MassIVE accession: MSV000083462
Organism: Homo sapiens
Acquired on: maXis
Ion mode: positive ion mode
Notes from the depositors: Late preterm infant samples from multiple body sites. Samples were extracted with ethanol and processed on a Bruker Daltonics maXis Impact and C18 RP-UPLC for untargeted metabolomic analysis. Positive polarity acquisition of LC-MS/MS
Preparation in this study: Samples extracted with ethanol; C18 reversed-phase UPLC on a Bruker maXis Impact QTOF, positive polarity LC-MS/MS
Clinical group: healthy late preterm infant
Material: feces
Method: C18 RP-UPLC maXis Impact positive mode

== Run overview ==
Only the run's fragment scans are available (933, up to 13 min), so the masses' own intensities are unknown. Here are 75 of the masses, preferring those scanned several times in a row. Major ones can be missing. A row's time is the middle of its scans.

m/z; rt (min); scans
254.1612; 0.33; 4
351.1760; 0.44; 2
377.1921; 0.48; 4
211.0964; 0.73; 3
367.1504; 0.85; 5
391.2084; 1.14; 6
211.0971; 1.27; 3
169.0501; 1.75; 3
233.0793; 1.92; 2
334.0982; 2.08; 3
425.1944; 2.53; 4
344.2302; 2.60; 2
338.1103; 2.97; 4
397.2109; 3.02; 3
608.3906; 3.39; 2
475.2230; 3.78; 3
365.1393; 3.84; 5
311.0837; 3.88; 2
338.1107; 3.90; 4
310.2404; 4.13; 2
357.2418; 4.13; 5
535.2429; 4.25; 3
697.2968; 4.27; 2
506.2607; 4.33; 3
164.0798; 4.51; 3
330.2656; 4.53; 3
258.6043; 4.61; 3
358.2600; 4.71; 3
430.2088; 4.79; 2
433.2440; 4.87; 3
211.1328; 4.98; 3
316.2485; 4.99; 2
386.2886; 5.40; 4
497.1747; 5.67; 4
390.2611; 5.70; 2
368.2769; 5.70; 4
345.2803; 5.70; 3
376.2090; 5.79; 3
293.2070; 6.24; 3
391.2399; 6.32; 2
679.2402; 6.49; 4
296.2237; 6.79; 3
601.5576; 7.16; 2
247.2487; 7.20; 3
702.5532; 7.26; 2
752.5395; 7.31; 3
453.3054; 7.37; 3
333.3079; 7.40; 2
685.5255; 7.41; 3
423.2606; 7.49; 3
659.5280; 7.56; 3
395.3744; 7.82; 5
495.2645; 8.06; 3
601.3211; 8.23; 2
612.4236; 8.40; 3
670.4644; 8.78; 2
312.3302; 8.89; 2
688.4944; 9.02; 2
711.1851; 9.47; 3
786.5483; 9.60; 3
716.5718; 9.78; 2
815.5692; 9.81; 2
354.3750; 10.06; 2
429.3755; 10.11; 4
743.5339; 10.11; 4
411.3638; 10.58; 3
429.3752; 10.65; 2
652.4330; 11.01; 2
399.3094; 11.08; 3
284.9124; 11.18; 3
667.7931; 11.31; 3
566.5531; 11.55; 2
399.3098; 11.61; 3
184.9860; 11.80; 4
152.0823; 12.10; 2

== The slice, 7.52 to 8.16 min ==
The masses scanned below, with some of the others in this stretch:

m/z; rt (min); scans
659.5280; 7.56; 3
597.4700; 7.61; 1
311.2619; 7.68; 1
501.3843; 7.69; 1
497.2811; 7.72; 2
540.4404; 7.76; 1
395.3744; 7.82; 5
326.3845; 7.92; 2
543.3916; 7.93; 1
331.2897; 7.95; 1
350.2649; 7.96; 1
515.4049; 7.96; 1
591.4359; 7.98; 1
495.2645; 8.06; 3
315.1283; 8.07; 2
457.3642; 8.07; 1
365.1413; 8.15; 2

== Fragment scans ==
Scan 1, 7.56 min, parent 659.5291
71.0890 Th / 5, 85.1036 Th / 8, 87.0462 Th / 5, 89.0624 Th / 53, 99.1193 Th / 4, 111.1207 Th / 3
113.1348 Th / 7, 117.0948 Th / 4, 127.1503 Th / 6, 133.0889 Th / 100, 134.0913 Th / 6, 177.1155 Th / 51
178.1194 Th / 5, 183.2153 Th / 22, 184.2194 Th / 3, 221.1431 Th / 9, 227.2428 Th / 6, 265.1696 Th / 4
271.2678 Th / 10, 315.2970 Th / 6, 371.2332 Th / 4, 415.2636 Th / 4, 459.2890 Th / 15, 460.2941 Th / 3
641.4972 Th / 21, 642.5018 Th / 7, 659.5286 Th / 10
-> By mass alone: 127.1503 C9H19+, 113.1348 C8H17+, 87.0462 C4H7O2+. No confident formula. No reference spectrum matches.

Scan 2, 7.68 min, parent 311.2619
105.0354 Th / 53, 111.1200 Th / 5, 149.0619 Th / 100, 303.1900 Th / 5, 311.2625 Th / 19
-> Ion formula probably C19H35O3+. Another ion of the same compound would help confirm this. Some main peaks are unassigned, so the spectrum may be mixed.

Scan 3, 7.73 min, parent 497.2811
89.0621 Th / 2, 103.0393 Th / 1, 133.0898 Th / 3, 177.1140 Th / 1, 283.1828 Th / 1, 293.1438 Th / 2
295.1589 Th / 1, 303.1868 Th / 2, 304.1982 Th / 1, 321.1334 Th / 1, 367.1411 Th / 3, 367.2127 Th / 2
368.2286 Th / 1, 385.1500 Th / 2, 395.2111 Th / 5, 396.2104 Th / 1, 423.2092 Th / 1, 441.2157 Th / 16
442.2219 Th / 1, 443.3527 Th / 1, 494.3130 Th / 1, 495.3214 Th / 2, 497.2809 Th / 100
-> Ion formula probably C24H42NaO9+. A better scan would help confirm this. Confidence 0.65.
Fragment ions:
441.2157 C20H34NaO9+ loss of C4H8
395.2111 C21H31O7+
385.1500 C16H26NaO9+
367.1411 C16H24NaO8+
321.1334 C15H22NaO6+
295.1589 C16H23O5+
177.1140 C8H17O4+
103.0393 C4H7O3+
89.0621 C4H9O2+

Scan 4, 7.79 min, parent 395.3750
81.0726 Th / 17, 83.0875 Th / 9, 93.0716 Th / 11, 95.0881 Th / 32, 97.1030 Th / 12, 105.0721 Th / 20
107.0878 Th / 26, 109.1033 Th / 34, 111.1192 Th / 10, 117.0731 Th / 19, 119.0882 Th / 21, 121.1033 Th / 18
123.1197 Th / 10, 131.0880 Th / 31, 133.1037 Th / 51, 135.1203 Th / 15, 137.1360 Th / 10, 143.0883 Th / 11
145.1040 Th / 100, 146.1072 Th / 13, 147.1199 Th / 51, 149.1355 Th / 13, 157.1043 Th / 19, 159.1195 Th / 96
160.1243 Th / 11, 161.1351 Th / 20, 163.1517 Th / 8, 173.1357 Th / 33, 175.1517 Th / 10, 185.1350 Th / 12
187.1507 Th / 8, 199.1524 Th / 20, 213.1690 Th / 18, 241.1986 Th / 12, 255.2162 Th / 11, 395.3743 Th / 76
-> By mass alone: 121.1033 C9H13+, 111.1192 C8H15+, 109.1033 C8H13+, 107.0878 C8H11+, 97.1030 C7H13+, 93.0716 C7H9+, 83.0875 C6H11+. No confident formula. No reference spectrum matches.

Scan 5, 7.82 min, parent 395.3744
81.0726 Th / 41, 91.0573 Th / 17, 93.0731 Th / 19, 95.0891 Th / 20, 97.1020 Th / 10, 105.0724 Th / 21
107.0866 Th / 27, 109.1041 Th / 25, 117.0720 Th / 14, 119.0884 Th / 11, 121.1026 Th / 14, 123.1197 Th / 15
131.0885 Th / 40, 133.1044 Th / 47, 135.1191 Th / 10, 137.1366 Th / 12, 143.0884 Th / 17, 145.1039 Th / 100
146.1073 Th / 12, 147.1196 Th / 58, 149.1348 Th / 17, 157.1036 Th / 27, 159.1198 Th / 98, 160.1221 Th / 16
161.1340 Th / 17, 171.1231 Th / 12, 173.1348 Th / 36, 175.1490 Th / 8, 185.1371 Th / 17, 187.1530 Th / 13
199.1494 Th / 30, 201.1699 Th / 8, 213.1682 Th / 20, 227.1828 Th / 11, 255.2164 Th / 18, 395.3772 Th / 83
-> By mass alone: 149.1348 C11H17+, 135.1191 C10H15+, 121.1026 C9H13+, 97.1020 C7H13+. No confident formula. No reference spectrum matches.

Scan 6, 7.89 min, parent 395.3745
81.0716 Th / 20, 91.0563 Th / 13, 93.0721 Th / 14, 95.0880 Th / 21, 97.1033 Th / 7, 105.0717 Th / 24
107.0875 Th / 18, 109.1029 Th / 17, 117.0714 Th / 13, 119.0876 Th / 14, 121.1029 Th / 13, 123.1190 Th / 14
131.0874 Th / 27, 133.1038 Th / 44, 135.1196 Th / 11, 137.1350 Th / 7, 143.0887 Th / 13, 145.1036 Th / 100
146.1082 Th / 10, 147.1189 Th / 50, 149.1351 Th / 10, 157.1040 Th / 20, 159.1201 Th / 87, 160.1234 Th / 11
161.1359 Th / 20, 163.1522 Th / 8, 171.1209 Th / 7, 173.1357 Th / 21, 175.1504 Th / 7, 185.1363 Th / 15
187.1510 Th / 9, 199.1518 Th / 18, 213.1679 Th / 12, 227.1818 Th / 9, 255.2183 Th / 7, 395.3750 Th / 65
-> By mass alone: 149.1351 C11H17+, 137.1350 C10H17+, 123.1190 C9H15+, 121.1029 C9H13+, 109.1029 C8H13+, 107.0875 C8H11+, 97.1033 C7H13+, 93.0721 C7H9+, 81.0716 C6H9+. No confident formula. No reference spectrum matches.

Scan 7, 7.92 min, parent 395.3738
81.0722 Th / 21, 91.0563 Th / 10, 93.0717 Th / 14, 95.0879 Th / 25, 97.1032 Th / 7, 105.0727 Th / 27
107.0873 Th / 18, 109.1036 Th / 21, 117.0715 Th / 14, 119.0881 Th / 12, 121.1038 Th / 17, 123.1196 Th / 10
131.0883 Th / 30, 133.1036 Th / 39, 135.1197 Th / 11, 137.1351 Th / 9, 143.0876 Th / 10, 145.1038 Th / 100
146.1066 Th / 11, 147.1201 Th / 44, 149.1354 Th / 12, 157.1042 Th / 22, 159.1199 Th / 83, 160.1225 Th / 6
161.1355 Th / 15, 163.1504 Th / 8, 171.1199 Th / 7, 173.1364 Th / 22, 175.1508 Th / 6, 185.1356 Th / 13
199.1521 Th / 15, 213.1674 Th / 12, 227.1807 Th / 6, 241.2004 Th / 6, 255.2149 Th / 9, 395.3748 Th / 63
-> By mass alone: 163.1504 C12H19+, 137.1351 C10H17+, 109.1036 C8H13+, 107.0873 C8H11+, 97.1032 C7H13+, 95.0879 C7H11+, 93.0717 C7H9+, 81.0722 C6H9+. No confident formula. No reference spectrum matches.

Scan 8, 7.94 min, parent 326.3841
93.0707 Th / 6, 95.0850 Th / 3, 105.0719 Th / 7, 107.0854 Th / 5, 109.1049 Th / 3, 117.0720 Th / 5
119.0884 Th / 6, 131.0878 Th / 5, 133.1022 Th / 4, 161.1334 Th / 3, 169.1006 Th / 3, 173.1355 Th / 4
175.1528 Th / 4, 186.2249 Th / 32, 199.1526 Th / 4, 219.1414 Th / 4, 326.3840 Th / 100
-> Composition C22H48N+; not identified further. A better scan would help confirm this.

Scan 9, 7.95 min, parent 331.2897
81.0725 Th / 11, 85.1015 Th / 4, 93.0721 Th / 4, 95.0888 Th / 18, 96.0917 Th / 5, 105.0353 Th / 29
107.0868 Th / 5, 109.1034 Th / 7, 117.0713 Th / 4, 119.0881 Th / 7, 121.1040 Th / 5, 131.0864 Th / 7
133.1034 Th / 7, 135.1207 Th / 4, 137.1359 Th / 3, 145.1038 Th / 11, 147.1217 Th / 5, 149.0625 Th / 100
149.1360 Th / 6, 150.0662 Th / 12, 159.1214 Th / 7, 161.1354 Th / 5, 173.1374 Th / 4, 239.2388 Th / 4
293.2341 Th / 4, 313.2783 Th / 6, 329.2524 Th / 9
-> Ion formula probably C19H39O4+. A better scan would help confirm this. Some main peaks are unassigned, so the spectrum may be mixed.

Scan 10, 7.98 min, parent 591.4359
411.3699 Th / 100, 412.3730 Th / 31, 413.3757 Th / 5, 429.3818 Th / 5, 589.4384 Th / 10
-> Ion formula probably C35H59O7+. A better scan would help confirm this.

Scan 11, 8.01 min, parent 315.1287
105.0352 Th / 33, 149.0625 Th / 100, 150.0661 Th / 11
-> Ion formula probably C18H19O5+. Some main peaks are unassigned, so the spectrum may be mixed.

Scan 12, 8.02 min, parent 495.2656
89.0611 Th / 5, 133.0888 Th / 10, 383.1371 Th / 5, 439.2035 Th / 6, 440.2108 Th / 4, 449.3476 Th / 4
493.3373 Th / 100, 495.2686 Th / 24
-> Composition C30H40O4P+; not identified further. A better scan would help confirm this. Some main peaks are unassigned, so the spectrum may be mixed.

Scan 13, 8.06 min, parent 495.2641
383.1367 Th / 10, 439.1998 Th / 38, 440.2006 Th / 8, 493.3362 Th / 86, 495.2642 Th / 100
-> Ion formula probably C30H40O4P+. A better scan would help confirm this.

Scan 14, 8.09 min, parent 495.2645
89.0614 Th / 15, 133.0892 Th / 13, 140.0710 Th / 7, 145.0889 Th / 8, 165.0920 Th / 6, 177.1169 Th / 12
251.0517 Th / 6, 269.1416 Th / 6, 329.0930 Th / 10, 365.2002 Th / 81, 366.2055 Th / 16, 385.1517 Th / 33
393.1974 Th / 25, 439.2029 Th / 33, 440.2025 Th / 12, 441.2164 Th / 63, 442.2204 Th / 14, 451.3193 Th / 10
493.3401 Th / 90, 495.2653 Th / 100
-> Ion formula probably C30H40O4P+. A better scan would help confirm this.

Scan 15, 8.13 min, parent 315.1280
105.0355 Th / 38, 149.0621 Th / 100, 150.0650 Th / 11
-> Likely Diethylene glycol dibenzoate, O=C(OCCOCCOC(=O)c1ccccc1)c1ccccc1 or a close isomer (C18H18O5, [M+H]+). Confidence 0.89.
Candidates for C18H18O5 [M+H]+, with the chance of each:
Diethylene glycol dibenzoate, O=C(OCCOCCOC(=O)c1ccccc1)c1ccccc1, p=0.45
none of these, p=0.55
Fragment ions:
149.0621 C9H9O2+
105.0355 C7H5O+

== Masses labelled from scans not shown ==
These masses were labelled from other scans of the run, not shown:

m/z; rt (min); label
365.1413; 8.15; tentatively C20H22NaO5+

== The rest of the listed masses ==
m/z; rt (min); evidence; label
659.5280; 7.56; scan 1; no label
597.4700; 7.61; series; probably a PEG-type polymer or detergent, in a series 44.026 Da apart in neutral mass
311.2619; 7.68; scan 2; tentatively C19H35O3+ (the spectrum may be mixed)
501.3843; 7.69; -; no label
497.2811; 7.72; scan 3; tentatively C24H42NaO9+
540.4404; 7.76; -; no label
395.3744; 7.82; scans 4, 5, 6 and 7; no label
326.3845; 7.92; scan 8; probably C22H48N+
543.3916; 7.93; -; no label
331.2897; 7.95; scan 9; tentatively C19H39O4+ (the spectrum may be mixed)
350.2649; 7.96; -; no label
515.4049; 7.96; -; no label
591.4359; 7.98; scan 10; tentatively C35H59O7+
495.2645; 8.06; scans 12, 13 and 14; probably C30H40O4P+ (the spectrum may be mixed)
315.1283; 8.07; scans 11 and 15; likely Diethylene glycol dibenzoate or an isomer, C18H18O5 [M+H]+, usually a lab contaminant
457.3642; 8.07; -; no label